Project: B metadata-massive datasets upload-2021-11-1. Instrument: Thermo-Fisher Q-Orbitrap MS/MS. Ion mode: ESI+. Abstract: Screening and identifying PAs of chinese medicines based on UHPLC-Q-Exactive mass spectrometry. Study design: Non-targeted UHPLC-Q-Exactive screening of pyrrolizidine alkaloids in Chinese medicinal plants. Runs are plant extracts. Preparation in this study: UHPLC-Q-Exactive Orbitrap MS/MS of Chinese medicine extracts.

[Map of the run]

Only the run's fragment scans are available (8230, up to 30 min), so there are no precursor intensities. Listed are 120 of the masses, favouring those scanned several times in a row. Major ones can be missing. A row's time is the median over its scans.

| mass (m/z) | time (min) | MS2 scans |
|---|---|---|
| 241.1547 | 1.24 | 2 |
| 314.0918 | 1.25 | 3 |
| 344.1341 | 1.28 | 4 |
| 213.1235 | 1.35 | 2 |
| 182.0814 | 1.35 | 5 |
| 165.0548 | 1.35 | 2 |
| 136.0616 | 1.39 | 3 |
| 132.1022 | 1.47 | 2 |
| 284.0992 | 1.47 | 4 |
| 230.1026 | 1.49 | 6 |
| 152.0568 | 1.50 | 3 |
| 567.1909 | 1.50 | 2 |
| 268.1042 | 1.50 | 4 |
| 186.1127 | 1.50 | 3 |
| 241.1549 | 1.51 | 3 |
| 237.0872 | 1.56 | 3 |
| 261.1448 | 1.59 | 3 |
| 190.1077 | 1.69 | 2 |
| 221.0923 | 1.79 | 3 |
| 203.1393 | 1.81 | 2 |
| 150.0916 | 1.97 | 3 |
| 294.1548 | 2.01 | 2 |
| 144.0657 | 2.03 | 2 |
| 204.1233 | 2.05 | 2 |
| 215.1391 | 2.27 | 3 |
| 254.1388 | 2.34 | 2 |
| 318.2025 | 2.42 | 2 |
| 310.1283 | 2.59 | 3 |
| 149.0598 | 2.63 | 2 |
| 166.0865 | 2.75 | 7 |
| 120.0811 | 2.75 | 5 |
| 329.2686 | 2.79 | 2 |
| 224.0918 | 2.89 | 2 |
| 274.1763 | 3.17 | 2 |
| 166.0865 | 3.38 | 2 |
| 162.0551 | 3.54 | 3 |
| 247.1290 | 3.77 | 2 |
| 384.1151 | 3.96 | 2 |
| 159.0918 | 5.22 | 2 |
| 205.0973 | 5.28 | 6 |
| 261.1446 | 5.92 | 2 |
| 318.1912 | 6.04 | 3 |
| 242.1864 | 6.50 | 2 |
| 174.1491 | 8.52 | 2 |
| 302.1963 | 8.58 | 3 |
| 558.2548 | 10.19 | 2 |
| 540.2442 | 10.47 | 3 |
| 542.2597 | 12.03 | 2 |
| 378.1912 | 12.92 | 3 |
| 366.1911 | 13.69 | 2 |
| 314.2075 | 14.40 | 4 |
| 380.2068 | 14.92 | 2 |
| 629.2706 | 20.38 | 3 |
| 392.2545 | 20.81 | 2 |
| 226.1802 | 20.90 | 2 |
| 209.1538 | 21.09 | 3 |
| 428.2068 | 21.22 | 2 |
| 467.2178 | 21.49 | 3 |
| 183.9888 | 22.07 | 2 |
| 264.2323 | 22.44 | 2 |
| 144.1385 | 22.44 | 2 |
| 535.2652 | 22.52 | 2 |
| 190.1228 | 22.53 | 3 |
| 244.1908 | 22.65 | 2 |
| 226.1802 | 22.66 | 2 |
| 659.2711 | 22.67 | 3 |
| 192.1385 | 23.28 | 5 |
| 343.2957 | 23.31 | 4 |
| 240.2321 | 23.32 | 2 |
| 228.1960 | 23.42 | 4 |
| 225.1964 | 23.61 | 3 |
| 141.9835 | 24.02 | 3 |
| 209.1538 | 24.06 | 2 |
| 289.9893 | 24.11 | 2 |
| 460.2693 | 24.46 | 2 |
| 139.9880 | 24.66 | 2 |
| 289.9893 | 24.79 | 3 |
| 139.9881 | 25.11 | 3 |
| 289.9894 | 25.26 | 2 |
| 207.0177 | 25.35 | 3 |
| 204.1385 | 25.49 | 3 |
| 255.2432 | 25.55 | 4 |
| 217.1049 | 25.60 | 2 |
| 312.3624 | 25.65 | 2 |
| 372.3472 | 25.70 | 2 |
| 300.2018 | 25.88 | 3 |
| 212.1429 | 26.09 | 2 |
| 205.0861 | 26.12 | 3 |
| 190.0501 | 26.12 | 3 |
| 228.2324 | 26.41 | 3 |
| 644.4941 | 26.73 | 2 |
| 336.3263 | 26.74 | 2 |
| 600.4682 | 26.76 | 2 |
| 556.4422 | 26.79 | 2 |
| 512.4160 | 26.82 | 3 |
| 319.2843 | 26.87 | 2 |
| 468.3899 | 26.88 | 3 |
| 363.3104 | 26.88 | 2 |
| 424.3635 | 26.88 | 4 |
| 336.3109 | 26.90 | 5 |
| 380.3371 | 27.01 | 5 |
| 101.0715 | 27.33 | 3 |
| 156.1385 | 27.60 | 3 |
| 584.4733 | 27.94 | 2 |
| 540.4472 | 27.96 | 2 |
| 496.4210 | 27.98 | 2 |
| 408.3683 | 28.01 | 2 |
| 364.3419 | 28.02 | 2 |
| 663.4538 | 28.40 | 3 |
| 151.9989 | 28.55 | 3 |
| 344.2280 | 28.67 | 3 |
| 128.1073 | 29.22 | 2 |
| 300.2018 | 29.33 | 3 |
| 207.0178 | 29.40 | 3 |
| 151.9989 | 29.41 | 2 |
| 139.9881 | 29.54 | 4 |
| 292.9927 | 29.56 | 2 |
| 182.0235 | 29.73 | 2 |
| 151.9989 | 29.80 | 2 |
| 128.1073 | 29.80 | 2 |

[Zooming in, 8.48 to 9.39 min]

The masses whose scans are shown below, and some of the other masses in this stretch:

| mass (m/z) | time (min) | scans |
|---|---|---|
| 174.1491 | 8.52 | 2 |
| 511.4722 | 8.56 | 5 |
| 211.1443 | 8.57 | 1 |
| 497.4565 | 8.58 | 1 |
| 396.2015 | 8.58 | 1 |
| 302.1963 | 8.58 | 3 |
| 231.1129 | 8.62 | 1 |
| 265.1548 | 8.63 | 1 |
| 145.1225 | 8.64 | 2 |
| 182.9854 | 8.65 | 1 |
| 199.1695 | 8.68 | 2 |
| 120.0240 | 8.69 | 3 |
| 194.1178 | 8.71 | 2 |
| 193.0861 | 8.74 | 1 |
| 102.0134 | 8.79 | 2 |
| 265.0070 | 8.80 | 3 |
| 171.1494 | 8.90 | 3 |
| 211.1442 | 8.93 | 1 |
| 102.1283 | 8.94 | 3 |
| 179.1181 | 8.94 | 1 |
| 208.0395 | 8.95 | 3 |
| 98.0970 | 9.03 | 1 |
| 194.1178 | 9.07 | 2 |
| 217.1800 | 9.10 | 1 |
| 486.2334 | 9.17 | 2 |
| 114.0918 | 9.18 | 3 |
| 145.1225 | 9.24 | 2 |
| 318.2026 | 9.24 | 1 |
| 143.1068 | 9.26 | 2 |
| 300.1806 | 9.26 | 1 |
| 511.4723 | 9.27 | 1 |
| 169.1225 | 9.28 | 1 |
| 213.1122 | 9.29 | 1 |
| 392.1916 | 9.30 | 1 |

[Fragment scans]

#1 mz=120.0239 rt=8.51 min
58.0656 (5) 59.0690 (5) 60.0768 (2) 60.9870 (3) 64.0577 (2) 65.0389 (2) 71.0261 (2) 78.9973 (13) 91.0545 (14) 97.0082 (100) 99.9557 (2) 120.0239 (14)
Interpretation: No confident formula. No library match.

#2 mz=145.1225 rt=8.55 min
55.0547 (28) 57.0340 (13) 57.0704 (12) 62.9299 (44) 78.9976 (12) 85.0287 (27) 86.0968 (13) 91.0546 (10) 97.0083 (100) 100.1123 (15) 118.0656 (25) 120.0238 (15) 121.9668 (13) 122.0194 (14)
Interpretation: Fragments with one fitting formula: 100.1123 C6H14N+, 86.0968 C5H12N+, 57.0704 C4H9+, 57.0340 C3H5O+, 55.0547 C4H7+. No confident formula. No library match.

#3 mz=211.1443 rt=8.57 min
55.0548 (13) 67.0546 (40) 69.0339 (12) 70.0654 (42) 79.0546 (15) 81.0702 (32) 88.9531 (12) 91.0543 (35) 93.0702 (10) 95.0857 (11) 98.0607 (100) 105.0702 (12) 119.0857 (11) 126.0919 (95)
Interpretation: C11H19N2O2+; most likely C11H18N2O2 as [M+H]+. No structure assigned.
Annotated peaks: m/z 126.0919 C7H12NO+ loss of C4H7NO; m/z 119.0857 C9H11+ loss of C2H8N2O2; m/z 105.0702 C8H9+ loss of C3H10N2O2; m/z 98.0607 C5H8NO+ loss of C6H11NO; m/z 95.0857 C7H11+ loss of C4H8N2O2; m/z 93.0702 C7H9+ loss of C4H10N2O2; m/z 91.0543 C7H7+ loss of C4H12N2O2; m/z 81.0702 C6H9+ loss of C5H10N2O2; m/z 79.0546 C6H7+ loss of C5H12N2O2; m/z 70.0654 C4H8N+ loss of C7H11NO2; m/z 69.0339 C4H5O+ loss of C7H14N2O; m/z 67.0546 C5H7+ loss of C6H12N2O2; m/z 55.0548 C4H7+ loss of C7H12N2O2

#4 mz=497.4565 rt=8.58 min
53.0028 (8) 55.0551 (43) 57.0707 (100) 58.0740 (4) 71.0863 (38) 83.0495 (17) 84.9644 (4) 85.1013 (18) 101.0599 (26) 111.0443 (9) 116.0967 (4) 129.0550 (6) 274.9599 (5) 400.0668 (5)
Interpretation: Ion formula probably C31H61O4+. Likely class: Fatty Acyls.
Annotated peaks: m/z 129.0550 C6H9O3+; m/z 111.0443 C6H7O2+; m/z 101.0599 C5H9O2+; m/z 85.1013 C6H13+; m/z 83.0495 C5H7O+; m/z 71.0863 C5H11+; m/z 57.0707 C4H9+; m/z 55.0551 C4H7+; m/z 53.0028 C3HO+

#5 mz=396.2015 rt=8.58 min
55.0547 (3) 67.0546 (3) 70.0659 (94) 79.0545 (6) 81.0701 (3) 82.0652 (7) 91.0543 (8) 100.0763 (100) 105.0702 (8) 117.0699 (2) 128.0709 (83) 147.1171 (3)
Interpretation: C20H30NO7+; most likely C20H29NO7 as [M+H]+. No structure assigned.
Annotated peaks: m/z 128.0709 C6H10NO2+; m/z 105.0702 C8H9+; m/z 100.0763 C5H10NO+; m/z 91.0543 C7H7+; m/z 82.0652 C5H8N+; m/z 79.0545 C6H7+; m/z 70.0659 C4H8N+

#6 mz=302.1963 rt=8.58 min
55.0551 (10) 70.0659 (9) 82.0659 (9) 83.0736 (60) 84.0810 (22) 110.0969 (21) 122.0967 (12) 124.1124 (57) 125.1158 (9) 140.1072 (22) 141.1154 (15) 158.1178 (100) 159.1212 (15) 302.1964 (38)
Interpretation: [M+H]+ of Trachelanthine (C15H27NO5); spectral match. CC(C)C(O)(C(=O)OCC1CC[N+]2([O-])CCCC12)C(C)O.
Annotated peaks: m/z 302.1964 precursor; m/z 158.1178 C8H16NO2+ loss of C7H12O3; m/z 140.1072 C8H14NO+ loss of C7H14O4; m/z 124.1124 C8H14N+ loss of C7H14O5; m/z 122.0967 C8H12N+ loss of C7H16O5; m/z 110.0969 C7H12N+ loss of C8H16O5; m/z 84.0810 C5H10N+; m/z 82.0659 C5H8N+; m/z 70.0659 C4H8N+ pyrrolinium (proline/pyrrolidine immonium); m/z 55.0551 C4H7+

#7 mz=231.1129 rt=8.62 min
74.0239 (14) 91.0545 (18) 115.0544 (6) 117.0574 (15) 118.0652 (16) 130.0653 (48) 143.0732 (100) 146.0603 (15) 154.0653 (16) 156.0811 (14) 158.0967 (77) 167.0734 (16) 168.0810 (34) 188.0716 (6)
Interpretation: C13H14N2O2, seen as [M+H]+. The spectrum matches Tetrahydroharman-3-carboxylic acid, CC1NC(C(=O)O)Cc2c1[nH]c1ccccc21 (MSI level 2). Compound class: Harmala alkaloids.
Annotated peaks: m/z 168.0810 C12H10N+ loss of CH5NO2; m/z 167.0734 C12H9N+•; m/z 158.0967 C11H12N+ loss of C2H3NO2; m/z 156.0811 C11H10N+ loss of C2H5NO2; m/z 154.0653 C11H8N+ loss of C2H7NO2; m/z 146.0603 C9H8NO+ loss of C4H7NO; m/z 143.0732 C10H9N+•; m/z 130.0653 C9H8N+ indolylmethyl (quinolinium); m/z 118.0652 C8H8N+ loss of C5H7NO2; m/z 117.0574 C8H7N+•; m/z 115.0544 C9H7+ loss of C4H8N2O2; m/z 91.0545 C7H7+ loss of C6H8N2O2; m/z 74.0239 C2H4NO2+ loss of C11H11N

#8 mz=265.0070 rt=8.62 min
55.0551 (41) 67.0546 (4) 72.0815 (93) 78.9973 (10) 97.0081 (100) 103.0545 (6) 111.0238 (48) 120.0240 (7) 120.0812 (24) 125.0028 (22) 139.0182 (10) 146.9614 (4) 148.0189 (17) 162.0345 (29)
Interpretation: No confident formula. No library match.

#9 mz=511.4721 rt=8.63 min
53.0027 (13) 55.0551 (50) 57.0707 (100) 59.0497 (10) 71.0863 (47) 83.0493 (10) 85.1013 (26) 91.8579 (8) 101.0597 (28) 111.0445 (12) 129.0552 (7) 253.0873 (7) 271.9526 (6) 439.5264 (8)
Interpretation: Ion formula probably C32H63O4+.
Annotated peaks: m/z 129.0552 C6H9O3+; m/z 111.0445 C6H7O2+; m/z 101.0597 C5H9O2+; m/z 85.1013 C6H13+; m/z 83.0493 C5H7O+; m/z 71.0863 C5H11+; m/z 59.0497 C3H7O+; m/z 57.0707 C4H9+; m/z 55.0551 C4H7+; m/z 53.0027 C3HO+

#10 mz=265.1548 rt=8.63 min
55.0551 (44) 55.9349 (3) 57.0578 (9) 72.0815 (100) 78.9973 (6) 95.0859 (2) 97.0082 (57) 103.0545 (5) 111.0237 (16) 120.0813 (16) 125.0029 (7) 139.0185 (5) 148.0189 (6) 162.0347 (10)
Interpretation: [M+H]+ of C14H20N2O3; a weak lead is Valylphenylalanine, CC(C)C(N)C(=O)NC(Cc1ccccc1)C(=O)O or something close to it. Likely class: Carboxylic acids and derivatives.
Possible structures for C14H20N2O3 [M+H]+ (probability): Valylphenylalanine, CC(C)C(N)C(=O)NC(Cc1ccccc1)C(=O)O (33%); something else (67%)
Annotated peaks: m/z 120.0813 C8H10N+ loss of C6H11NO3; m/z 103.0545 C8H7+ loss of C6H14N2O3; m/z 72.0815 C4H10N+ loss of C10H11NO3; m/z 55.0551 C4H7+

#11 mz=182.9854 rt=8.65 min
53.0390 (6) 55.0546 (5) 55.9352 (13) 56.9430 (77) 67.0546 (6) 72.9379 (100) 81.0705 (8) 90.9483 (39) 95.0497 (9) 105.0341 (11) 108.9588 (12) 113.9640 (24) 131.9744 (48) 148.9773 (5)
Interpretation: Reads as inorganic or metal-containing ion.

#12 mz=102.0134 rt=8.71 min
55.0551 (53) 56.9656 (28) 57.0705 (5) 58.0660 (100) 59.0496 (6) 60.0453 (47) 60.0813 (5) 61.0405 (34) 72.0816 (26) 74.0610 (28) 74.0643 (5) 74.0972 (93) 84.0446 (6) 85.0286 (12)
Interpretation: No confident formula. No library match.

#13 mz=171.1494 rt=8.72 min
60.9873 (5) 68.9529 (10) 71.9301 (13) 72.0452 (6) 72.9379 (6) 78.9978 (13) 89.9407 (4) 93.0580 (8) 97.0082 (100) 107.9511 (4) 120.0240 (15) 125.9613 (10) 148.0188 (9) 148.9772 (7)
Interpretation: Ion formula probably C9H19N2O+. The call may need more than this one scan. Some main peaks are unassigned, so the spectrum may be mixed.

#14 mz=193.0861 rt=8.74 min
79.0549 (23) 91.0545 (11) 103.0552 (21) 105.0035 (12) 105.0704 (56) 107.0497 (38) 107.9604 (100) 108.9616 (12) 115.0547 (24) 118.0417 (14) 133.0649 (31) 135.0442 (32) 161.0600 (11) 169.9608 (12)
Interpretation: C11H13O3+; most likely C11H12O3 as [M+H]+. No structure assigned.
Possible structures (probability): Sinapyl alcohol, COc1cc(C=CCO)cc(OC)c1O as [M+H-H2O]+ (11%); Dehydrozingerone, COc1cc(C=CC(C)=O)ccc1O as [M+H]+ (8%); 3-hydroxy-5-[(E)-3-methoxyprop-1-enyl]benzaldehyde, COCC=Cc1cc(O)cc(C=O)c1 as [M+H]+ (3%); something else (78%)
Annotated peaks: m/z 161.0600 C10H9O2+ loss of CH4O; m/z 135.0442 C8H7O2+ loss of C3H6O; m/z 133.0649 C9H9O+ loss of C2H4O2; m/z 118.0417 C8H6O+•; m/z 115.0547 C9H7+ loss of C2H6O3; m/z 107.0497 C7H7O+ loss of C4H6O2; m/z 105.0704 C8H9+ loss of C3H4O3; m/z 103.0552 C8H7+ loss of C3H6O3; m/z 91.0545 C7H7+ loss of C4H6O3; m/z 79.0549 C6H7+ loss of C5H6O3

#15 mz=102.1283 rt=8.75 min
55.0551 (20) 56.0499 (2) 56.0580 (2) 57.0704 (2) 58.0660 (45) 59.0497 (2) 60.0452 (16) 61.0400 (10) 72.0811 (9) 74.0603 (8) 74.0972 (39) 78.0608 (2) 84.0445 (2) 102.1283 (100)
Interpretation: Mass differences fit C2H4 to 74.0972. Fragments with one fitting formula: 72.0811 C4H10N+. No confident formula. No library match.

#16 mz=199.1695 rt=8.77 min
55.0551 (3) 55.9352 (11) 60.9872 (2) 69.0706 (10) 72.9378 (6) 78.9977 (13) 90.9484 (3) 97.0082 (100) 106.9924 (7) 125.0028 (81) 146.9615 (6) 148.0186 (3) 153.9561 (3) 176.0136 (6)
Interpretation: Ion formula C12H23O2+; adduct and structure open. This ion alone may not settle the call. Some main peaks are unassigned, so the spectrum may be mixed.

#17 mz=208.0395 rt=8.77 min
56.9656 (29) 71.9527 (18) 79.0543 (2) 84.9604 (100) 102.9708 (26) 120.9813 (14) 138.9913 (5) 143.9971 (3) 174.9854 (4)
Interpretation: Reads as inorganic or metal-containing ion.

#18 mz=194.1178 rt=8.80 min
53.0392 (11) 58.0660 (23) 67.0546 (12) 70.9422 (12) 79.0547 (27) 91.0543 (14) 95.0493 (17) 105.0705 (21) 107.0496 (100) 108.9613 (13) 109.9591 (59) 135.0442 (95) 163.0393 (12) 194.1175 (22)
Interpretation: Ion formula C11H16NO2+; adduct and structure open.
Annotated peaks: m/z 194.1175 precursor; m/z 135.0442 C8H7O2+ loss of C3H9N; m/z 107.0496 C7H7O+ loss of C4H9NO; m/z 105.0705 C8H9+ loss of C3H7NO2; m/z 95.0493 C6H7O+ loss of C5H9NO; m/z 91.0543 C7H7+ loss of C4H9NO2; m/z 79.0547 C6H7+ loss of C5H9NO2; m/z 67.0546 C5H7+ loss of C6H9NO2; m/z 58.0660 C3H8N+ loss of C8H8O2; m/z 53.0392 C4H5+ loss of C7H11NO2

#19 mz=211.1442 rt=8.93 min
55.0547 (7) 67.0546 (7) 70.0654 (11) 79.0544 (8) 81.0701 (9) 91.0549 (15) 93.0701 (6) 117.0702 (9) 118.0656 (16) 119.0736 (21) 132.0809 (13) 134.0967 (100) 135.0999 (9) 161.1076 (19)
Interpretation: C11H19N2O2+; most likely C11H15NO2 as [M+NH4]+. No structure assigned.
Annotated peaks: m/z 161.1076 C10H13N2+; m/z 134.0967 C9H12N+ loss of C2H7NO2; m/z 132.0809 C9H10N+; m/z 119.0736 C8H9N+•; m/z 118.0656 C8H8N+; m/z 117.0702 C9H9+; m/z 93.0701 C7H9+ loss of C4H10N2O2; m/z 91.0549 C7H7+ loss of C4H12N2O2; m/z 81.0701 C6H9+ loss of C5H10N2O2; m/z 79.0544 C6H7+ loss of C5H12N2O2; m/z 70.0654 C4H8N+ loss of C7H11NO2; m/z 67.0546 C5H7+ loss of C6H12N2O2; m/z 55.0547 C4H7+ loss of C7H12N2O2

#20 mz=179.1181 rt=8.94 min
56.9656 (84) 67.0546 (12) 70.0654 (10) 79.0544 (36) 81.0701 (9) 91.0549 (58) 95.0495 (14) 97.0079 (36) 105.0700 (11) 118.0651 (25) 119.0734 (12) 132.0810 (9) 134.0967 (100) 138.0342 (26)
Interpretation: Ion formula C10H15N2O+; adduct and structure open.
Annotated peaks: m/z 134.0967 C9H12N+ loss of CH3NO; m/z 132.0810 C9H10N+ loss of CH5NO; m/z 119.0734 C8H9N+•; m/z 118.0651 C8H8N+ loss of C2H7NO; m/z 105.0700 C8H9+ loss of C2H6N2O; m/z 95.0495 C6H7O+ loss of C4H8N2; m/z 91.0549 C7H7+ loss of C3H8N2O; m/z 81.0701 C6H9+ loss of C4H6N2O; m/z 79.0544 C6H7+ loss of C4H8N2O; m/z 70.0654 C4H8N+ loss of C6H7NO; m/z 67.0546 C5H7+ loss of C5H8N2O

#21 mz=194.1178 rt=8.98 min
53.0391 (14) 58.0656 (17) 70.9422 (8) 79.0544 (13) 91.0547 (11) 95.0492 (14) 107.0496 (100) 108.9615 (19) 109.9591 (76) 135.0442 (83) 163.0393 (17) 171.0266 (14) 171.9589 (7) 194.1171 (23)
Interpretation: C11H16NO2+; most likely C11H15NO2 as [M+H]+. No structure assigned.
Annotated peaks: m/z 194.1171 precursor; m/z 135.0442 C8H7O2+ loss of C3H9N; m/z 107.0496 C7H7O+ loss of C4H9NO; m/z 95.0492 C6H7O+ loss of C5H9NO; m/z 91.0547 C7H7+ loss of C4H9NO2; m/z 79.0544 C6H7+ loss of C5H9NO2; m/z 58.0656 C3H8N+ loss of C8H8O2; m/z 53.0391 C4H5+ loss of C7H11NO2

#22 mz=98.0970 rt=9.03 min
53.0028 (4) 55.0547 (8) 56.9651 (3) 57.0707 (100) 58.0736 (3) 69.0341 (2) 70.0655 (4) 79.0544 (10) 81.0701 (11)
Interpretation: Ion formula C6H12N+; adduct and structure open.
Annotated peaks: m/z 81.0701 C6H9+ loss of NH3; m/z 57.0707 C4H9+ loss of C2H3N; m/z 55.0547 C4H7+ loss of C2H5N

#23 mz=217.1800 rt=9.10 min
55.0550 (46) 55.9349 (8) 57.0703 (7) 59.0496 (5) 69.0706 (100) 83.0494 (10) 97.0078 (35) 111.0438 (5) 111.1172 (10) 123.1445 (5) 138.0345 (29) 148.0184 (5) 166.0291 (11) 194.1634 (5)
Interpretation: C12H25O3+; most likely C12H24O3 as [M+H]+. No structure assigned.
Possible structures for C12H24O3 [M+H]+ (probability): CC(C)C(=O)OCC(C)(C)C(O)C(C)C (7%); (1-hydroxy-2,2,4-trimethylpentan-3-yl) 2-methylpropanoate, CC(C)C(=O)OC(C(C)C)C(C)(C)CO (4%); something else (89%)
Annotated peaks: m/z 111.1172 C8H15+ loss of C4H10O3; m/z 83.0494 C5H7O+; m/z 69.0706 C5H9+ loss of C7H16O3; m/z 59.0496 C3H7O+ loss of C9H18O2; m/z 57.0703 C4H9+ loss of C8H16O3; m/z 55.0550 C4H7+ loss of C8H18O3

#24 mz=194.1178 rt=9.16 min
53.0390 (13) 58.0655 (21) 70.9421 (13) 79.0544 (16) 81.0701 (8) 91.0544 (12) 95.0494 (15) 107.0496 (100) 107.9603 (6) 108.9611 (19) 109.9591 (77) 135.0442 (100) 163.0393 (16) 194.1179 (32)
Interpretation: C11H16NO2+; most likely C11H15NO2 as [M+H]+. No structure assigned.
Annotated peaks: m/z 194.1179 precursor; m/z 135.0442 C8H7O2+ loss of C3H9N; m/z 107.0496 C7H7O+ loss of C4H9NO; m/z 95.0494 C6H7O+ loss of C5H9NO; m/z 91.0544 C7H7+ loss of C4H9NO2; m/z 81.0701 C6H9+ loss of C5H7NO2; m/z 79.0544 C6H7+ loss of C5H9NO2; m/z 58.0655 C3H8N+ loss of C8H8O2; m/z 53.0390 C4H5+ loss of C7H11NO2

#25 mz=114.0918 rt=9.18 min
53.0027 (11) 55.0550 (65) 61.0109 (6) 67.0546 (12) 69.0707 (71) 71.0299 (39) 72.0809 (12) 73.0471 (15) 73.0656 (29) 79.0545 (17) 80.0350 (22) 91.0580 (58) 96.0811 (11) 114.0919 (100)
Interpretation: Ion formula C6H12NO+; adduct and structure open.
Annotated peaks: m/z 114.0919 precursor; m/z 96.0811 C6H10N+ loss of H2O; m/z 79.0545 C6H7+ loss of H2O + NH3; m/z 73.0656 C4H9O+ loss of C2H3N; m/z 72.0809 C4H10N+ loss of C2H2O; m/z 69.0707 C5H9+ loss of CH3NO; m/z 67.0546 C5H7+ loss of CH5NO; m/z 55.0550 C4H7+ loss of C2H5NO; m/z 53.0027 C3HO+

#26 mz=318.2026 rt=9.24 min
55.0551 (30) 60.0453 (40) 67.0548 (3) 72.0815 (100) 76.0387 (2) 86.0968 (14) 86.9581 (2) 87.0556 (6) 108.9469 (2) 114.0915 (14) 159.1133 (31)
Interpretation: C14H28N3O5+; most likely C14H27N3O5 as [M+H]+. No structure assigned. Likely class: Carboxylic acids and derivatives.
Possible structures for C14H27N3O5 [M+H]+ (probability): Ser-Val-Leu, CC(C)CC(NC(=O)C(NC(=O)C(N)CO)C(C)C)C(=O)O (12%); Ser-Leu-Val, CC(C)CC(NC(=O)C(N)CO)C(=O)NC(C(=O)O)C(C)C (6%); Ser-Val-Ile, CCC(C)C(NC(=O)C(NC(=O)C(N)CO)C(C)C)C(=O)O (4%); something else (78%)
Annotated peaks: m/z 159.1133 C7H15N2O2+ loss of C7H13NO3; m/z 114.0915 C6H12NO+; m/z 87.0556 C3H7N2O+; m/z 86.0968 C5H12N+; m/z 72.0815 C4H10N+; m/z 60.0453 C2H6NO+; m/z 55.0551 C4H7+

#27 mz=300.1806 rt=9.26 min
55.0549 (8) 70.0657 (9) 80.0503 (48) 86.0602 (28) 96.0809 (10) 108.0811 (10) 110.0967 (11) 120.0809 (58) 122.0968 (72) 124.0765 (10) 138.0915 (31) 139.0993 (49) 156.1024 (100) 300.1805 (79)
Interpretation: Ion formula C15H26NO5+; adduct and structure open.
Annotated peaks: m/z 300.1805 precursor; m/z 156.1024 C8H14NO2+ loss of C7H12O3; m/z 138.0915 C8H12NO+ loss of C7H14O4; m/z 124.0765 C7H10NO+ loss of C8H16O4; m/z 122.0968 C8H12N+ loss of C7H14O5; m/z 120.0809 C8H10N+ loss of C7H16O5; m/z 110.0967 C7H12N+ loss of C8H14O5; m/z 108.0811 C7H10N+ loss of C8H16O5; m/z 96.0809 C6H10N+; m/z 86.0602 C4H8NO+; m/z 80.0503 C5H6N+; m/z 70.0657 C4H8N+; m/z 55.0549 C4H7+

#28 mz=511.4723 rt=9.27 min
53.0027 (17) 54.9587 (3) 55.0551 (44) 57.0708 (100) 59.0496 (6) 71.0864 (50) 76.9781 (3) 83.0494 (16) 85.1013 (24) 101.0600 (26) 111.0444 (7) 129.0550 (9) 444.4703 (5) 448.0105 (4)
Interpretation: Ion formula probably C32H63O4+. Likely class: Fatty Acyls.
Annotated peaks: m/z 129.0550 C6H9O3+; m/z 111.0444 C6H7O2+; m/z 101.0600 C5H9O2+; m/z 85.1013 C6H13+; m/z 83.0494 C5H7O+; m/z 71.0864 C5H11+; m/z 59.0496 C3H7O+; m/z 57.0708 C4H9+; m/z 55.0551 C4H7+; m/z 53.0027 C3HO+

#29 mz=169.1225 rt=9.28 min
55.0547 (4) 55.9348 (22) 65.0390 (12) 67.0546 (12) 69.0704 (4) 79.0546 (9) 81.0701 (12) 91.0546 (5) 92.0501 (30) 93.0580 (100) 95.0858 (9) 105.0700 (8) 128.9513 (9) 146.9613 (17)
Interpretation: C10H17O2+; most likely C10H16O2 as [M+H]+. No structure assigned. Some main peaks are unassigned, so the spectrum may be mixed.

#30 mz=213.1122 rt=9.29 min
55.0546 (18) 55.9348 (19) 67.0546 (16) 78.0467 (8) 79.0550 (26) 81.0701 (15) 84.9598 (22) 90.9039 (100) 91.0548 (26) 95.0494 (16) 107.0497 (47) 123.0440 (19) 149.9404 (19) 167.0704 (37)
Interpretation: Ion formula probably C11H17O4+.
Annotated peaks: m/z 167.0704 C9H11O3+ loss of C2H6O; m/z 123.0440 C7H7O2+ loss of C4H10O2; m/z 107.0497 C7H7O+ loss of C4H10O3; m/z 95.0494 C6H7O+ loss of C5H10O3; m/z 91.0548 C7H7+ loss of C4H10O4; m/z 81.0701 C6H9+ loss of C5H8O4; m/z 79.0550 C6H7+ loss of C5H10O4; m/z 67.0546 C5H7+ loss of C6H10O4; m/z 55.0546 C4H7+ loss of C7H10O4

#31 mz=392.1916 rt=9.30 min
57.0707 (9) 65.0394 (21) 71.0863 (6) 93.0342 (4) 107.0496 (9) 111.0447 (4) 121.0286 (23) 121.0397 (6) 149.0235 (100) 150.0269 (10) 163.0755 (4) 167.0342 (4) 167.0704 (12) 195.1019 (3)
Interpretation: Fragments with one fitting formula: 121.0397 C6H5N2O+, 107.0496 C7H7O+. No confident formula. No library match.

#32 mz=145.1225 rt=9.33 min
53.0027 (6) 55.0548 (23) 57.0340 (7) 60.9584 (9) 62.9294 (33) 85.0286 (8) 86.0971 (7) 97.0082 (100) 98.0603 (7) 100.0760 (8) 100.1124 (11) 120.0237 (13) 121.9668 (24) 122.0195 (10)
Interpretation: C8H17O2+; most likely C8H16O2 as [M+H]+. No structure assigned. Some main peaks are unassigned, so the spectrum may be mixed.

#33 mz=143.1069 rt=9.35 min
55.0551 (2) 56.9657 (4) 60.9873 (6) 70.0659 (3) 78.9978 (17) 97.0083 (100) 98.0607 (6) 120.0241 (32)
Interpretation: Ion formula probably C8H15O2+. The call may need more than this one scan. Some main peaks are unassigned, so the spectrum may be mixed.

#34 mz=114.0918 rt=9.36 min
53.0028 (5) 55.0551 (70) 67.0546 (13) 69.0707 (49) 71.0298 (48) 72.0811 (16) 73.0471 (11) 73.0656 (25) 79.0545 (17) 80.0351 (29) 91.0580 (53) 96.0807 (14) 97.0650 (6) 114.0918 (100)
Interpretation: Ion formula C6H12NO+; adduct and structure open.
Annotated peaks: m/z 114.0918 precursor; m/z 97.0650 C6H9O+ loss of NH3; m/z 96.0807 C6H10N+ loss of H2O; m/z 79.0545 C6H7+ loss of H2O + NH3; m/z 73.0656 C4H9O+ loss of C2H3N; m/z 72.0811 C4H10N+ loss of C2H2O; m/z 69.0707 C5H9+ loss of CH3NO; m/z 67.0546 C5H7+ loss of CH5NO; m/z 55.0551 C4H7+ loss of C2H5NO; m/z 53.0028 C3HO+

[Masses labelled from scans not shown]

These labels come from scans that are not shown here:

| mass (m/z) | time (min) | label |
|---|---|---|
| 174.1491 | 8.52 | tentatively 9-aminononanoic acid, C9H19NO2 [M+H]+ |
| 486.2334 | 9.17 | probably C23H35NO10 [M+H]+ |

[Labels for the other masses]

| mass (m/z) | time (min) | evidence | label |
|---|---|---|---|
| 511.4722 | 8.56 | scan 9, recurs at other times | tentatively C32H63O4+ (perhaps background, or a peak's tail) |
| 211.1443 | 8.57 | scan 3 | probably C11H18N2O2 [M+H]+ |
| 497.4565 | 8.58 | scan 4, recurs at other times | tentatively C31H61O4+ (perhaps background, or a peak's tail) |
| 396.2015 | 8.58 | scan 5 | probably C20H29NO7 [M+H]+ |
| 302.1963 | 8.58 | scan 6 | putatively Trachelanthine, C15H27NO5 [M+H]+ |
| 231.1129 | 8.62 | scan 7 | putatively Tetrahydroharman-3-carboxylic acid, C13H14N2O2 [M+H]+ |
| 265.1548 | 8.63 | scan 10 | tentatively Valylphenylalanine or an isomer, C14H20N2O3 [M+H]+ |
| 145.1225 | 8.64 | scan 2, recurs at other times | unassigned (perhaps background, or a peak's tail) |
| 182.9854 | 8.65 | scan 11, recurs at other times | probably an inorganic or metal-containing ion (perhaps background, or a peak's tail) |
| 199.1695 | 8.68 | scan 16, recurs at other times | probably C12H23O2+ (the spectrum may be mixed) (perhaps background, or a peak's tail) |
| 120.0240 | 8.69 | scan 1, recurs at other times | unassigned (perhaps background, or a peak's tail) |
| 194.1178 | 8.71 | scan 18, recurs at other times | C11H16NO2+ (perhaps background, or a peak's tail) |
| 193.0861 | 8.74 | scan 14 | probably C11H12O3 [M+H]+ |
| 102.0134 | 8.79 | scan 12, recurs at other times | unassigned (perhaps background, or a peak's tail) |
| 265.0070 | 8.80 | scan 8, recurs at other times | unassigned (perhaps background, or a peak's tail) |
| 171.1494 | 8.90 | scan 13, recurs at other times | tentatively C9H19N2O+ (the spectrum may be mixed) (perhaps background, or a peak's tail) |
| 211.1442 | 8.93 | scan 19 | probably C11H15NO2 [M+NH4]+ |
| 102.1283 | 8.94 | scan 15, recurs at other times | unassigned (perhaps background, or a peak's tail) |
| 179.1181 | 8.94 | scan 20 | C10H15N2O+ |
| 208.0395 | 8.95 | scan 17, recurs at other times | probably an inorganic or metal-containing ion (perhaps background, or a peak's tail) |
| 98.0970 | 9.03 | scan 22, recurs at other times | C6H12N+ (perhaps background, or a peak's tail) |
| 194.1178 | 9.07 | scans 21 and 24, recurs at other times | probably C11H15NO2 [M+H]+ (perhaps background, or a peak's tail) |
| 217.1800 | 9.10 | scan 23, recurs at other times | probably C12H24O3 [M+H]+ (perhaps background, or a peak's tail) |
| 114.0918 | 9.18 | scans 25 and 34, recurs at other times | C6H12NO+ (perhaps background, or a peak's tail) |
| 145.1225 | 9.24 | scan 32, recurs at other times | probably C8H16O2 [M+H]+ (the spectrum may be mixed) (perhaps background, or a peak's tail) |
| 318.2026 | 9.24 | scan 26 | probably C14H27N3O5 [M+H]+ |
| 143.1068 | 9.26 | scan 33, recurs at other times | tentatively C8H15O2+ (the spectrum may be mixed) (perhaps background, or a peak's tail) |
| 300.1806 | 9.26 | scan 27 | C15H26NO5+ |
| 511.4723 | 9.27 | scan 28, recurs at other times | tentatively C32H63O4+ (perhaps background, or a peak's tail) |
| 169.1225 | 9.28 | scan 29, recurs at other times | probably C10H16O2 [M+H]+ (the spectrum may be mixed) (perhaps background, or a peak's tail) |
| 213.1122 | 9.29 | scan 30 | tentatively C11H17O4+ |
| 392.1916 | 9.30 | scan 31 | unassigned |